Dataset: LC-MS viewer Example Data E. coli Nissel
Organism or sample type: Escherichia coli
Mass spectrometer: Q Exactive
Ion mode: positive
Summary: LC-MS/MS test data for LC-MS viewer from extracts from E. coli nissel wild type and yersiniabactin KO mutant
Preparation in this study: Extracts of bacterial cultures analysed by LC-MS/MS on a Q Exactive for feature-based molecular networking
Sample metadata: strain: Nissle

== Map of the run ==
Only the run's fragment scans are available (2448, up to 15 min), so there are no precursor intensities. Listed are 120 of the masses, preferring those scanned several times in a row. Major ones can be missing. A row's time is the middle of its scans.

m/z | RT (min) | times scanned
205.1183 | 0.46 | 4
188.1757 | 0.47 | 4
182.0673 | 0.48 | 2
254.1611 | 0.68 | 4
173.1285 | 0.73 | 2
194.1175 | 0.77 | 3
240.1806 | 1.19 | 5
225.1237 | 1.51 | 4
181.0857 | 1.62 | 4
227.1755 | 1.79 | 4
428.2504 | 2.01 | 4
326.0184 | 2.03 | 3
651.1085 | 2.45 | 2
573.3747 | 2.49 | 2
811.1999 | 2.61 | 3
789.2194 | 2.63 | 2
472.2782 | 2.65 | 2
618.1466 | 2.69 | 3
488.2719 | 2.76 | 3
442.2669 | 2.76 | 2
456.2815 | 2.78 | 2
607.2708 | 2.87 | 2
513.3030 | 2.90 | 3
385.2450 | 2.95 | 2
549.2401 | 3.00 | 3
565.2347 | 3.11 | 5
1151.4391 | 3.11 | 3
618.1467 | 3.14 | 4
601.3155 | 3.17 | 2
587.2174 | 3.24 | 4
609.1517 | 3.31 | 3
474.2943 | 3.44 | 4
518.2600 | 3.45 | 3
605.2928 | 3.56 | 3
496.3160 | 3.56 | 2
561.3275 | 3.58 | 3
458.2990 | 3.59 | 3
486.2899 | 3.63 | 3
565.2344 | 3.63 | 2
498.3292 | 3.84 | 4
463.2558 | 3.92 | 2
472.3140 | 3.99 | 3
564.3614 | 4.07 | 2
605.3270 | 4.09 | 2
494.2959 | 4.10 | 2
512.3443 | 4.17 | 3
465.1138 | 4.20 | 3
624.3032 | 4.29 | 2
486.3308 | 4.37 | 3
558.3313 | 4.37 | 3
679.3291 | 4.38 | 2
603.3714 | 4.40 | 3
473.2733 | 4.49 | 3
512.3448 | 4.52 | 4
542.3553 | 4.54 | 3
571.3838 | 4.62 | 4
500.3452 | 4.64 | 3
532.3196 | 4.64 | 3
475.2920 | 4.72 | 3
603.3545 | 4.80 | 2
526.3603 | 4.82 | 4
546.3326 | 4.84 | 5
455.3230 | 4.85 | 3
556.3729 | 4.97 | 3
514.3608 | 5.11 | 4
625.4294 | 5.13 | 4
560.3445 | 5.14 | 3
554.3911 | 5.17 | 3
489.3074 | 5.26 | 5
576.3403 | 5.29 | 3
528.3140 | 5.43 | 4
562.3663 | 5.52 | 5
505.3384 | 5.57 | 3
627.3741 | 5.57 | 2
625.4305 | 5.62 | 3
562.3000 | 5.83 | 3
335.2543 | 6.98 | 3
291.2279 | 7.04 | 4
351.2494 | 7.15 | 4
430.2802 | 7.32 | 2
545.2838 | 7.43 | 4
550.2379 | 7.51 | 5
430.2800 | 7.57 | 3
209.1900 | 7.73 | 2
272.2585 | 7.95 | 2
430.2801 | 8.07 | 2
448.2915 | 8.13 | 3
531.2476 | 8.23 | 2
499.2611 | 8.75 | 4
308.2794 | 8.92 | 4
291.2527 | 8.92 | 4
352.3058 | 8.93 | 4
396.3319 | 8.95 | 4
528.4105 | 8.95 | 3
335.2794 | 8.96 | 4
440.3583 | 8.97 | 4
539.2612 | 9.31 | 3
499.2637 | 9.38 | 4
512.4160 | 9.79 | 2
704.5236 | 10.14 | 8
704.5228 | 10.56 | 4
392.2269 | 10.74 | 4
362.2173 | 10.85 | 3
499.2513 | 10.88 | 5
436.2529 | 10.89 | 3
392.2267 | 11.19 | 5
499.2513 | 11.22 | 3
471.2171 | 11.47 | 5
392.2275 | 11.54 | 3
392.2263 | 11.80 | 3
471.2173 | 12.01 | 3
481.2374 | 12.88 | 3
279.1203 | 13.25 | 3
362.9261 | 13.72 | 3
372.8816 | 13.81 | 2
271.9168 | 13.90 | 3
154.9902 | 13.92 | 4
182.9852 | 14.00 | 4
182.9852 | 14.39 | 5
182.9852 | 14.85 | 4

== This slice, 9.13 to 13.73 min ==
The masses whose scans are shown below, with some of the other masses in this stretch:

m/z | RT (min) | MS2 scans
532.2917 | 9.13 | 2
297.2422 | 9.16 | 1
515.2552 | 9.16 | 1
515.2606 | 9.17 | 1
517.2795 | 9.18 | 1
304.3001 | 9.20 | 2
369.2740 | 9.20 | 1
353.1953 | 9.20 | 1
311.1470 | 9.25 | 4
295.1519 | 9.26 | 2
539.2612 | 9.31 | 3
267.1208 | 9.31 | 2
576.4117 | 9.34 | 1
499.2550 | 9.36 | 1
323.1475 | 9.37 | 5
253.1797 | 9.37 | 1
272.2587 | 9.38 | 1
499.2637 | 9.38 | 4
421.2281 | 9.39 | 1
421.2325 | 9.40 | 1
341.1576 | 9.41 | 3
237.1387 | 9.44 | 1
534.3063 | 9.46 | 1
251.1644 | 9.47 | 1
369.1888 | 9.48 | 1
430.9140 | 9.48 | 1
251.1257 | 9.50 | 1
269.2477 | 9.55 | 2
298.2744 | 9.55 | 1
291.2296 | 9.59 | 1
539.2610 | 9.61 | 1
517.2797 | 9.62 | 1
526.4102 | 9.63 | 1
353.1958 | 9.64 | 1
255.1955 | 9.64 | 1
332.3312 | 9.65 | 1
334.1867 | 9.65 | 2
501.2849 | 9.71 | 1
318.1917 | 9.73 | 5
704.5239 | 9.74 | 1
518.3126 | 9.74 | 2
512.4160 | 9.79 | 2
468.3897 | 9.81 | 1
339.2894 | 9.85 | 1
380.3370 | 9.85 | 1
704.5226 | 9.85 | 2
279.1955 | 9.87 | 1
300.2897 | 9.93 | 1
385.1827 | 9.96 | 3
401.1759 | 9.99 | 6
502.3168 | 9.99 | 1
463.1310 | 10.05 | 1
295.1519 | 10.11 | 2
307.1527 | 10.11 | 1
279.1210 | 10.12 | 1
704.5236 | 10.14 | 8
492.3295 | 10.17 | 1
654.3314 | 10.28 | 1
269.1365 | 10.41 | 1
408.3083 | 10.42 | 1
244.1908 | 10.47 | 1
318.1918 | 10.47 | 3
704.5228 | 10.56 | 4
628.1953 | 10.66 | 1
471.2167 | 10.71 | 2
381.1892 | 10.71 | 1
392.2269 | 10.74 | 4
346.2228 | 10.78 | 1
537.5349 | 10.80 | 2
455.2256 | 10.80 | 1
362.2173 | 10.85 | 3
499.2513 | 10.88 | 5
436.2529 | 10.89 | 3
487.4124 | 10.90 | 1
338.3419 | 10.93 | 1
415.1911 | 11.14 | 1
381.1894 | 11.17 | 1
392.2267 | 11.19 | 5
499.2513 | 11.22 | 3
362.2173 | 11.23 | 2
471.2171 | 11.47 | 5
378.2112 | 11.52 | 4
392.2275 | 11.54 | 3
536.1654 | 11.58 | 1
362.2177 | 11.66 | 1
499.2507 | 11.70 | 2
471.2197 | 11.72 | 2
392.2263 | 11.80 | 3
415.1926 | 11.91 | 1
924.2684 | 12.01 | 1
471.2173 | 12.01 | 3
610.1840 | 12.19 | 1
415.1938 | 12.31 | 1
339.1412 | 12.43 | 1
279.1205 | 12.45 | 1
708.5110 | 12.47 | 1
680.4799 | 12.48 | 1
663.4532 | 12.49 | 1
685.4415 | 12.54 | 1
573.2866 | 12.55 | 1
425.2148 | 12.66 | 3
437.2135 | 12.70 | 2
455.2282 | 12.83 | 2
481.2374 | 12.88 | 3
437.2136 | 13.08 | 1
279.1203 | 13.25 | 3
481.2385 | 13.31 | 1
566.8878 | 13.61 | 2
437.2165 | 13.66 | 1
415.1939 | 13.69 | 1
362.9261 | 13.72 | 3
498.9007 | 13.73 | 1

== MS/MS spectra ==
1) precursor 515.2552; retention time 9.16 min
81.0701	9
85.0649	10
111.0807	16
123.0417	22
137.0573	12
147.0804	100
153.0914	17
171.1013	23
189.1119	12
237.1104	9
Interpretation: Fragments with one fitting formula: 111.0807 C7H11O+, 85.0649 C5H9O+, 81.0701 C6H9+.

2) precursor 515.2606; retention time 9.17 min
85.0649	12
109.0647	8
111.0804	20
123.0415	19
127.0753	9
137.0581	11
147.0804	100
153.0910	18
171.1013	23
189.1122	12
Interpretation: Fragments with one fitting formula: 85.0649 C5H9O+.

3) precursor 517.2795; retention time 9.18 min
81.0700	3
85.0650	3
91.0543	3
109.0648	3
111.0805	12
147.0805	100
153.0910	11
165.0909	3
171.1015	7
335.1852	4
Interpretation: Assigned product ions: 147.0805 C10H11O+, 111.0805 C7H11O+. C29H41O8+; most likely C29H40O8 as [M+H]+. No structure assigned.

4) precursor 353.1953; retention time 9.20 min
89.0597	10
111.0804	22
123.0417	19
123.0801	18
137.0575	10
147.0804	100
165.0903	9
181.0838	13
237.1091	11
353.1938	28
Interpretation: Fragments with one fitting formula: 111.0804 C7H11O+, 89.0597 C4H9O2+.

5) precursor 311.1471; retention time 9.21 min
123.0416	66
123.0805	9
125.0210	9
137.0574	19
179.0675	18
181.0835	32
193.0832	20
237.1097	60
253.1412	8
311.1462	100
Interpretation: Assigned ions: 237.1097 C11H18NaO4+, 123.0416 C5H8NaO2+. C14H24NaO6+; most likely C14H24O6 as [M+Na]+. No structure assigned.

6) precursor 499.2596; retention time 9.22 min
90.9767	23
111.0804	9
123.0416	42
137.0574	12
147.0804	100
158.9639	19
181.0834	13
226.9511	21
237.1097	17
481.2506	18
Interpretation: Neutral losses: H2O to 481.2506. Fragments with one fitting formula: 111.0804 C7H11O+.

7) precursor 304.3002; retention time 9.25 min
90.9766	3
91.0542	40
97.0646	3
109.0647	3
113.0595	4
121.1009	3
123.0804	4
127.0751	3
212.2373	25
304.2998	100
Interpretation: Composition C21H38N+; not identified further. This scan alone may not settle the call.

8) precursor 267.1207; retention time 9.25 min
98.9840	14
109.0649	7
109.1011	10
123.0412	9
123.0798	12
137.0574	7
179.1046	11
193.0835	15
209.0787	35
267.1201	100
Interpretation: C12H20NaO5+; most likely C12H20O5 as [M+Na]+. No structure assigned.

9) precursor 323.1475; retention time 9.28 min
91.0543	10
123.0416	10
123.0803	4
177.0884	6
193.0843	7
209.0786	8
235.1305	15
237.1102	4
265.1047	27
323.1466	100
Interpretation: Neutral losses: C6H10O4 to 177.0884. Assigned ions: 265.1047 C12H18NaO5+, 235.1305 C12H20NaO3+, 91.0543 C7H7+. C15H24NaO6+; most likely C15H24O6 as [M+Na]+. No structure assigned.

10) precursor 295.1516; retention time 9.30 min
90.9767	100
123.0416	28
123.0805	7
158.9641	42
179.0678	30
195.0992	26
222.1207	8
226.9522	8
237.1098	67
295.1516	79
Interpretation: Assigned product ions: 237.1098 C11H18NaO4+, 195.0992 C9H16NaO3+, 179.0678 C8H12NaO3+, 123.0805 C8H11O+, 123.0416 C5H8NaO2+. Tentative composition C14H24NaO5+.

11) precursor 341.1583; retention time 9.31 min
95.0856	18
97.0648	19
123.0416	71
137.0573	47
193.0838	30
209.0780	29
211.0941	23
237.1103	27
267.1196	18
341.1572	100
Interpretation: C15H26NaO7+; most likely C15H26O7 as [M+Na]+. No structure assigned.

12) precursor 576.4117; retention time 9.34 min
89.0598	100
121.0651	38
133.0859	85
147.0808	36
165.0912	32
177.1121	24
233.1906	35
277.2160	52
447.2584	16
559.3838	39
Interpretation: Neutral losses: NH3 to 559.3838. [M+NH4]+ of C30H54O9; best candidate, uncertain: Anapoe-X-114, CC(C)(C)CC(C)(C)c1ccc(OCCOCCOCCOCCOCCOCCOCCOCCO)cc1.
Candidates for C30H54O9 [M+NH4]+, with the chance of each: Anapoe-X-114, CC(C)(C)CC(C)(C)c1ccc(OCCOCCOCCOCCOCCOCCOCCOCCO)cc1, p=0.51 | CCCCCCCCc1ccc(OCCOCCOCCOCCOCCOCCOCCOCCO)cc1, p=0.11 | not listed, p=0.38

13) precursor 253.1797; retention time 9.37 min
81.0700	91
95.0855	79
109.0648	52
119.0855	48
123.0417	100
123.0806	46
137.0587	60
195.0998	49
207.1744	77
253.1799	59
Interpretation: Neutral losses: CH2O2 to 207.1744. Fragments: 95.0855 C7H11+, 81.0700 C6H9+. Composition C15H25O3+; not identified further.

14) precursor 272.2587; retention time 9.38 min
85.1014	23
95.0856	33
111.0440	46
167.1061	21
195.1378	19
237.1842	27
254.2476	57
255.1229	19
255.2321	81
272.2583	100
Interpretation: Neutral losses: NH3 to 255.2321, H2O to 254.2476. Assigned product ions: 255.2321 C16H31O2+, 254.2476 C16H32NO+, 95.0856 C7H11+, 85.1014 C6H13+. Composition C16H34NO2+; not identified further.
Candidates for C16H33NO2 [M+H]+, with the chance of each: Myristoyl Ethanolamide, CCCCCCCCCCCCCC(=O)NCCO, p=0.12 | not listed, p=0.88

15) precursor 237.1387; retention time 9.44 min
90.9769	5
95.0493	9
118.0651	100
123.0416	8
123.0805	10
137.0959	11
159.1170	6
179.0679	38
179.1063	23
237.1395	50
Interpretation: Assigned product ions: 159.1170 C12H15+, 118.0651 C8H8N+. Tentative composition C16H17N2+.
Candidates for C16H16N2 [M+H]+, with the chance of each: 1,2-di(1-phenylethylidene)hydrazine, CC(=NN=C(C)c1ccccc1)c1ccccc1, p=0.18 | 1-(2,3-dihydroindol-1-yl)-2,3-dihydroindole, c1ccc2c(c1)CCN2N1CCc2ccccc21, p=0.07 | bis(3-methylbenzylidene)hydrazine, Cc1cccc(C=NN=Cc2cccc(C)c2)c1, p=0.03 | not listed, p=0.72

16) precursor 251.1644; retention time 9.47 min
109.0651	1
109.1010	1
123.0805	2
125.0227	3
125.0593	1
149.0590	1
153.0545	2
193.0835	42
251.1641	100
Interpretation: C15H23O3+; most likely C15H22O3 as [M+H]+. No structure assigned.

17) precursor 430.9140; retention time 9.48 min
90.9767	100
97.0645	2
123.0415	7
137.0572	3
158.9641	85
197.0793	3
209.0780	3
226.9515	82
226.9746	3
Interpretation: Reads as salt cluster ion.

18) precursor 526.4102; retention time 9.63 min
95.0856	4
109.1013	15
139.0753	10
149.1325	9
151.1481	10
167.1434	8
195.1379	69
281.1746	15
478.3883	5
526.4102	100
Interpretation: Fragments: 281.1746 C16H25O4+, 195.1379 C12H19O2+, 139.0753 C8H11O2+, 109.1013 C8H13+. Composition C30H56NO6+; not identified further.

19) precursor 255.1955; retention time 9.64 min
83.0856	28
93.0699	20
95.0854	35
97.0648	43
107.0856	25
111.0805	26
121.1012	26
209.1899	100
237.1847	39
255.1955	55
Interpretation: Composition C15H27O3+; not identified further.

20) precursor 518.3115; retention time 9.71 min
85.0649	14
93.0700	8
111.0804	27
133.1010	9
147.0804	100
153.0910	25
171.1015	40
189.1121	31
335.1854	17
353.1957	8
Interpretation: Fragments: 171.1015 C9H15O3+, 147.0804 C10H11O+. C29H44NO7+; most likely C29H40O7 as [M+NH4]+. No structure assigned.

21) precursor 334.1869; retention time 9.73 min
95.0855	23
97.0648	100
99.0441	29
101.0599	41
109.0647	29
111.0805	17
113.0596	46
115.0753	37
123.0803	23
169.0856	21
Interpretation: C15H28NO7+; most likely C15H24O7 as [M+NH4]+. No structure assigned.

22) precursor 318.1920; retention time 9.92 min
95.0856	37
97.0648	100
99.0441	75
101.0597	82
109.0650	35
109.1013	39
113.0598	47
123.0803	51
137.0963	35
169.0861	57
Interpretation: C15H28NO6+; most likely C15H24O6 as [M+NH4]+. No structure assigned.

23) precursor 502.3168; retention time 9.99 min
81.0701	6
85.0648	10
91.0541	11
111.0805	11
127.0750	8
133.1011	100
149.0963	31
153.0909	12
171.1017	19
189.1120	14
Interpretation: Fragment formulas: 171.1017 C9H15O3+, 149.0963 C10H13O+, 133.1011 C10H13+. C29H40O6, [M+NH4]+: CCCc1ccc(C2OC(C(O)CO)C3OC(c4ccc(CCC)cc4)OC(CCC)C3O2)cc1 or an isomer (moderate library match).

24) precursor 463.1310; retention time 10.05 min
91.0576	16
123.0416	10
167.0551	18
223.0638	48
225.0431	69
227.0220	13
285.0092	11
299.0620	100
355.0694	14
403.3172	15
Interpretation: Reads as siloxane background ion.

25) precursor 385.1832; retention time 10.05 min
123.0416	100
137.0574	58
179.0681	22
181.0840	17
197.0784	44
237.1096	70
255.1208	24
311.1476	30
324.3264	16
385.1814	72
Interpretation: Tentative composition C17H30NaO8+.

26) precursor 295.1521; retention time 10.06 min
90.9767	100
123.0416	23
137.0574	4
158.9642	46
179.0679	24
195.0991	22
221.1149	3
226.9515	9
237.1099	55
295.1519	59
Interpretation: Tentative composition C14H24NaO5+.

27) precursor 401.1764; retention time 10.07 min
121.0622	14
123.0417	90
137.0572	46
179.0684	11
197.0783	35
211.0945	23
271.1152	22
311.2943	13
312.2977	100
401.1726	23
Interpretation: Tentative composition C17H30NaO9+. This scan alone may not settle the call.

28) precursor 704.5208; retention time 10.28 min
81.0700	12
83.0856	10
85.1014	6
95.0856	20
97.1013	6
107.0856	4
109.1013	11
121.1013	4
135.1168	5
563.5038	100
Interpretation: Peaks explained: 563.5038 C36H67O4+, 95.0856 C7H11+, 81.0700 C6H9+. Lipid: PE 33:1 (C38H74NO8P, [M+H]+).

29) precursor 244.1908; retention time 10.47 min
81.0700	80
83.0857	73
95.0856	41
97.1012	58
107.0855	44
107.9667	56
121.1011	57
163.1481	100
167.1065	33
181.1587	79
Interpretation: Peaks explained: 181.1587 C12H21O+, 163.1481 C12H19+, 83.0857 C6H11+, 81.0700 C6H9+. Composition C13H26NO3+; not identified further.

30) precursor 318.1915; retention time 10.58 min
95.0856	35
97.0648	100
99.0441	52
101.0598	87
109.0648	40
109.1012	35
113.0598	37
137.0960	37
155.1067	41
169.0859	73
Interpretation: Composition C15H28NO6+; not identified further.

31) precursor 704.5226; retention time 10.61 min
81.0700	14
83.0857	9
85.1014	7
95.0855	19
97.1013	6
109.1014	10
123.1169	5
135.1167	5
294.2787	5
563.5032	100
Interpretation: Fragment formulas: 563.5032 C36H67O4+, 95.0855 C7H11+, 81.0700 C6H9+. Lipid: PE 33:1 (C38H74NO8P, [M+H]+).

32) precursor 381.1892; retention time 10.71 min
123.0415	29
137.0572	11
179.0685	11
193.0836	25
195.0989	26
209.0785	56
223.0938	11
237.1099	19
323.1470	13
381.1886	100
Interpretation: Fragments: 209.0785 C9H14NaO4+, 195.0989 C9H16NaO3+, 193.0836 C9H14NaO3+, 123.0415 C5H8NaO2+. C18H30NaO7+; most likely C18H30O7 as [M+Na]+. No structure assigned.

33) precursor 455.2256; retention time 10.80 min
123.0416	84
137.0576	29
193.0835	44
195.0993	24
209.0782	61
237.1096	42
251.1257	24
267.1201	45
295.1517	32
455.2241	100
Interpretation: C21H36NaO9+; most likely C21H36O9 as [M+Na]+. No structure assigned.

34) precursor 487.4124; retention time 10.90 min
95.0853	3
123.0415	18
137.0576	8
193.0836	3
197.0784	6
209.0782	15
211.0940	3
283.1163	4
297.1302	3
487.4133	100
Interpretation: C30H56NaO3+; most likely C30H56O3 as [M+Na]+. No structure assigned. This ion alone may not settle the call.

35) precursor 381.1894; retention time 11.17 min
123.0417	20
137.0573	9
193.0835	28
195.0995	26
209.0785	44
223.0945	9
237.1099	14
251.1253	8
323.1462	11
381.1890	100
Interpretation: C18H30NaO7+; most likely C18H30O7 as [M+Na]+. No structure assigned.

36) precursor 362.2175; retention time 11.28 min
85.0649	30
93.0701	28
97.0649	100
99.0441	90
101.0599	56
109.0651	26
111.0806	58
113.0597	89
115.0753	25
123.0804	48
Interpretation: C17H32NO7+; most likely C17H28O7 as [M+NH4]+. No structure assigned.

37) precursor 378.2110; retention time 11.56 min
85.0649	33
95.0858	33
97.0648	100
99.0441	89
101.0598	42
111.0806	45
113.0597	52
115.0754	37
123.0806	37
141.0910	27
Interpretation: Fragment formulas: 113.0597 C6H9O2+, 111.0806 C7H11O+, 99.0441 C5H7O2+, 97.0648 C6H9O+. Composition C17H32NO8+; not identified further.
Candidates for C17H28O8 [M+NH4]+, with the chance of each: C(OCC(COCC1CO1)(COCC1CO1)COCC1CO1)C1CO1, p=0.25 | not listed, p=0.75

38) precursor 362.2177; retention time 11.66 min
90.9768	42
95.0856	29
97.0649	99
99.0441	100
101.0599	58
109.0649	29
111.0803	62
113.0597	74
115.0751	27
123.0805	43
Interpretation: C17H32NO7+; most likely C17H28O7 as [M+NH4]+. No structure assigned.

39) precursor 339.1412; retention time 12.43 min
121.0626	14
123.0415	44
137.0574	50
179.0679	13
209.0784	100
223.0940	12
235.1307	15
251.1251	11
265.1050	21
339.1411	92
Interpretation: Fragments: 209.0784 C9H14NaO4+, 137.0574 C6H10NaO2+, 123.0415 C5H8NaO2+. C15H24NaO7+; most likely C15H24O7 as [M+Na]+. No structure assigned.

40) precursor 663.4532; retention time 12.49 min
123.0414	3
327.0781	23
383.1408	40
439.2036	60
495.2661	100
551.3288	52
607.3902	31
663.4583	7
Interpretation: Peaks explained: 551.3288 C34H48O4P+, 495.2661 C30H40O4P+, 439.2036 C26H32O4P+, 383.1408 C22H24O4P+. C42H63O4P, seen as [M+H]+. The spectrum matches Tris(2,4-di-tert-butylphenyl)phosphate, CC(C)(C)c1ccc(OP(=O)(Oc2ccc(C(C)(C)C)cc2C(C)(C)C)Oc2ccc(C(C)(C)C)cc2C(C)(C)C)c(C(C)(C)C)c1 (MSI level 2).

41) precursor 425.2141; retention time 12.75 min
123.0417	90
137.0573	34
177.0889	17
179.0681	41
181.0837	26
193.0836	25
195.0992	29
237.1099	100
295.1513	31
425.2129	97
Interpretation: Fragments: 237.1099 C11H18NaO4+, 123.0417 C5H8NaO2+. C20H34NaO8+; most likely C20H34O8 as [M+Na]+. No structure assigned.

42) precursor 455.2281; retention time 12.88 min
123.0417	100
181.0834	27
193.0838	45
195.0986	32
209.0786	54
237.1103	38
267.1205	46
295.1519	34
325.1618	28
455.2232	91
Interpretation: C21H36NaO9+; most likely C21H36O9 as [M+Na]+. No structure assigned.

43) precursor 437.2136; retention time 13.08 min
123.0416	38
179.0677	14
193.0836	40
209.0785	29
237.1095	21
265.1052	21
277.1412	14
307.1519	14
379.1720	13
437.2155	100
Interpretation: C21H34NaO8+; most likely C21H34O8 as [M+Na]+. No structure assigned.

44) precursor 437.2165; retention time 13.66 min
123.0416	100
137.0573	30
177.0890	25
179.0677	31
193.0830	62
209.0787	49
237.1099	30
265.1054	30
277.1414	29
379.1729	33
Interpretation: Peaks explained: 379.1729 C18H28NaO7+, 209.0787 C9H14NaO4+, 193.0830 C9H14NaO3+, 123.0416 C5H8NaO2+. C21H34NaO8+; most likely C21H34O8 as [M+Na]+. No structure assigned.

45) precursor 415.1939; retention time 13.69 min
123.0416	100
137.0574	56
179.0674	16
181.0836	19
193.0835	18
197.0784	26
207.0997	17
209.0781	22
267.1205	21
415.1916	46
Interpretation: Composition C18H32NaO9+; not identified further. This ion alone may not settle the call.

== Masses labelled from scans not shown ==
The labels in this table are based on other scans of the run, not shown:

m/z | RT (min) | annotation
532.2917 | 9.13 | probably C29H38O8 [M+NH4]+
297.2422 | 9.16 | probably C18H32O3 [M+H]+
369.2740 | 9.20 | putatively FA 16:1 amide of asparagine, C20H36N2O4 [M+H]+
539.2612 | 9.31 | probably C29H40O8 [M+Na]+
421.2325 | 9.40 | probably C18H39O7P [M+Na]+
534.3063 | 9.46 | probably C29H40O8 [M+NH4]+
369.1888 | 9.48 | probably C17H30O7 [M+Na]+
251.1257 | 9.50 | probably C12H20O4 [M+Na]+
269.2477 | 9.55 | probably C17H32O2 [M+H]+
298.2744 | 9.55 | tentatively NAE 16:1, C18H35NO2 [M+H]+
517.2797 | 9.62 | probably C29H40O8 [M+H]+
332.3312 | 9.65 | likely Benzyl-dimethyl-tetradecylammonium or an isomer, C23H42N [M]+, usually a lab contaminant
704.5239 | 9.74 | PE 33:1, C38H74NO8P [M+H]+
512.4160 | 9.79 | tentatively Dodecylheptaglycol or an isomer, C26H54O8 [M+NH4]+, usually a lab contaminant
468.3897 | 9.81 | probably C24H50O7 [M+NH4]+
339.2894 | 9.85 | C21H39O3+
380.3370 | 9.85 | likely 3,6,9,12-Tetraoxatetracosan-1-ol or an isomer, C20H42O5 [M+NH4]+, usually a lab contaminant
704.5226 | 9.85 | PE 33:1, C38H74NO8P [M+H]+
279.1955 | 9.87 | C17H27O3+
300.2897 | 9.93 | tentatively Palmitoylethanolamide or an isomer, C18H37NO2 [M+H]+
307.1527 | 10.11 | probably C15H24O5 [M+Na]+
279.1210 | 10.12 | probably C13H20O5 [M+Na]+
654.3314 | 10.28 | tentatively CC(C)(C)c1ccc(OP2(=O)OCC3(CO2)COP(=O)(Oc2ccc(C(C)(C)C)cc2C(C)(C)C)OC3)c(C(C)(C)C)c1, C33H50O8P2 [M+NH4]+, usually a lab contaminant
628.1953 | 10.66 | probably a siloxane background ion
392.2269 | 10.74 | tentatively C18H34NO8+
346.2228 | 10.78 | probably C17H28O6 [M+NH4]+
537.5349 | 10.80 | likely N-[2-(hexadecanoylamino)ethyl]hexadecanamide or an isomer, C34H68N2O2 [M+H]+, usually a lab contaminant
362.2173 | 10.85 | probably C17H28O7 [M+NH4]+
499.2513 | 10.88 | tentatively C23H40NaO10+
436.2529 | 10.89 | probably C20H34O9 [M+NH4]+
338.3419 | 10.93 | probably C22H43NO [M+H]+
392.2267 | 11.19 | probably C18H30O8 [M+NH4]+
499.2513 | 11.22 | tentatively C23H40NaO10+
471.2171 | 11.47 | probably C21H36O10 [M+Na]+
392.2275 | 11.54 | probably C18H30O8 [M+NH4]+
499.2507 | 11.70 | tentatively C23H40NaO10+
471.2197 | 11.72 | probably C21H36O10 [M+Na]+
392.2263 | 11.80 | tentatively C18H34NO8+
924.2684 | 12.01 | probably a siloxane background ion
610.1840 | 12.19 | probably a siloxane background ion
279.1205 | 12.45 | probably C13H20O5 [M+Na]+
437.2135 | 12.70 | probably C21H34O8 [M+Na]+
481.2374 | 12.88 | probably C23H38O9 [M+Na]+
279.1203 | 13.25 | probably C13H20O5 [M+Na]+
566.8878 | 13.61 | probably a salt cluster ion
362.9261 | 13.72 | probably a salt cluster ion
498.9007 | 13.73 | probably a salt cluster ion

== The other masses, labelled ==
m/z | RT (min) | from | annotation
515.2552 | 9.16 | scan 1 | unassigned
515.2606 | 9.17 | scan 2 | unassigned
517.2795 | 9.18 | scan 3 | probably C29H40O8 [M+H]+
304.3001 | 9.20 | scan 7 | probably C21H38N+
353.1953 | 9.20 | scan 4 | unassigned
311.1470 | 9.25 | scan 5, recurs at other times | probably C14H24O6 [M+Na]+ (perhaps background, or a peak's tail)
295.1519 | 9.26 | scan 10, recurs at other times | tentatively C14H24NaO5+ (perhaps background, or a peak's tail)
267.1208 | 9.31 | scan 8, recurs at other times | probably C12H20O5 [M+Na]+ (perhaps background, or a peak's tail)
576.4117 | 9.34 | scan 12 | tentatively Anapoe-X-114, C30H54O9 [M+NH4]+, usually a lab contaminant
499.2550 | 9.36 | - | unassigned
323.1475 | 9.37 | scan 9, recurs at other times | probably C15H24O6 [M+Na]+ (perhaps background, or a peak's tail)
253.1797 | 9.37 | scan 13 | C15H25O3+
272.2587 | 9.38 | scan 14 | C16H34NO2+
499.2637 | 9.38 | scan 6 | unassigned
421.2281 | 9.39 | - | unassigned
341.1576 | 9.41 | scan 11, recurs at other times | probably C15H26O7 [M+Na]+ (perhaps background, or a peak's tail)
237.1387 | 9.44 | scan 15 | tentatively C16H17N2+
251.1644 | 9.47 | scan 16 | probably C15H22O3 [M+H]+
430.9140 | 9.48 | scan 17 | probably a salt cluster ion
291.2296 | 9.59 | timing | probably [M+Na]+ of the molecule that gives 269.2477 (C17H32O2)
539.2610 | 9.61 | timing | probably [M+Na]+ of the molecule that gives 517.2797 (C29H40O8)
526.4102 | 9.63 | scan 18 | C30H56NO6+
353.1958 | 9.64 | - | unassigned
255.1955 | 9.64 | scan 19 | C15H27O3+
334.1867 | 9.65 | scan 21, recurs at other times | probably C15H24O7 [M+NH4]+ (perhaps background, or a peak's tail)
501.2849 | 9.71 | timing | probably [M+H]+ of the molecule that gives 518.3126 (C29H40O7)
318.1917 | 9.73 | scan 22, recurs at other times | probably C15H24O6 [M+NH4]+ (perhaps background, or a peak's tail)
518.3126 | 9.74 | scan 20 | probably C29H40O7 [M+NH4]+
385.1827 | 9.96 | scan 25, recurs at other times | tentatively C17H30NaO8+ (perhaps background, or a peak's tail)
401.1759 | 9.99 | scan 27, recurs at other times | tentatively C17H30NaO9+ (perhaps background, or a peak's tail)
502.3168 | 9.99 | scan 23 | tentatively CCCc1ccc(C2OC(C(O)CO)C3OC(c4ccc(CCC)cc4)OC(CCC)C3O2)cc1 or an isomer, C29H40O6 [M+NH4]+
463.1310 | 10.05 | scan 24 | probably a siloxane background ion
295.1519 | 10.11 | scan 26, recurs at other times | tentatively C14H24NaO5+ (perhaps background, or a peak's tail)
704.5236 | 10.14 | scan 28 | PE 33:1, C38H74NO8P [M+H]+
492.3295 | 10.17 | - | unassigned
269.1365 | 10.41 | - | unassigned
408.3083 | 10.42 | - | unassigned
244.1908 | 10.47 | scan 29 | C13H26NO3+
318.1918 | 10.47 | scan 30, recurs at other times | C15H28NO6+ (perhaps background, or a peak's tail)
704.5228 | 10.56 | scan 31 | PE 33:1, C38H74NO8P [M+H]+
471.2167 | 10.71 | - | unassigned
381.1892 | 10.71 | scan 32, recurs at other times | probably C18H30O7 [M+Na]+ (perhaps background, or a peak's tail)
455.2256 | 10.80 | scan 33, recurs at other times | probably C21H36O9 [M+Na]+ (perhaps background, or a peak's tail)
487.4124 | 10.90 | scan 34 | probably C30H56O3 [M+Na]+
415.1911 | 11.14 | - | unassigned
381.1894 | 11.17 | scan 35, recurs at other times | probably C18H30O7 [M+Na]+ (perhaps background, or a peak's tail)
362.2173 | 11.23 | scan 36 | probably C17H28O7 [M+NH4]+
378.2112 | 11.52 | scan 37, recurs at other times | C17H32NO8+ (perhaps background, or a peak's tail)
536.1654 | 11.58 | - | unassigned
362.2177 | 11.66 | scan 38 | probably C17H28O7 [M+NH4]+
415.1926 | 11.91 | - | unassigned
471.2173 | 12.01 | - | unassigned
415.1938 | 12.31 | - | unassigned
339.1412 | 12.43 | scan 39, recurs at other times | probably C15H24O7 [M+Na]+ (perhaps background, or a peak's tail)
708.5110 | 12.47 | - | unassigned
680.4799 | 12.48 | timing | probably [M+NH4]+ of the molecule that gives 663.4532 (putatively Tris(2,4-di-tert-butylphenyl)phosphate), usually a lab contaminant
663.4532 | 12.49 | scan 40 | putatively Tris(2,4-di-tert-butylphenyl)phosphate, C42H63O4P [M+H]+, usually a lab contaminant
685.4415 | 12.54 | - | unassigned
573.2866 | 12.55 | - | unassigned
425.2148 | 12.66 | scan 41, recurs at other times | probably C20H34O8 [M+Na]+ (perhaps background, or a peak's tail)
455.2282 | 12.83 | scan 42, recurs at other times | probably C21H36O9 [M+Na]+ (perhaps background, or a peak's tail)
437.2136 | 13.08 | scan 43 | probably C21H34O8 [M+Na]+
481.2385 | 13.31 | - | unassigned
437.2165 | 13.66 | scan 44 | probably C21H34O8 [M+Na]+
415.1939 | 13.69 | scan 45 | probably C18H32NaO9+

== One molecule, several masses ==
- At 9.55 min, 2 masses probably come from one molecule, C17H32O2: 269.2477 [M+H]+ and 291.2296 [M+Na]+.
- At 9.62 min, 2 masses probably come from one molecule, C29H40O8: 517.2797 [M+H]+ and 539.2610 [M+Na]+.
- At 9.74 min, 2 masses probably come from one molecule, C29H40O7: 518.3126 [M+NH4]+ and 501.2849 [M+H]+.
- At 12.49 min, 2 masses probably come from one molecule, putatively Tris(2,4-di-tert-butylphenyl)phosphate (C42H63O4P), usually a lab contaminant: 663.4532 [M+H]+ and 680.4799 [M+NH4]+.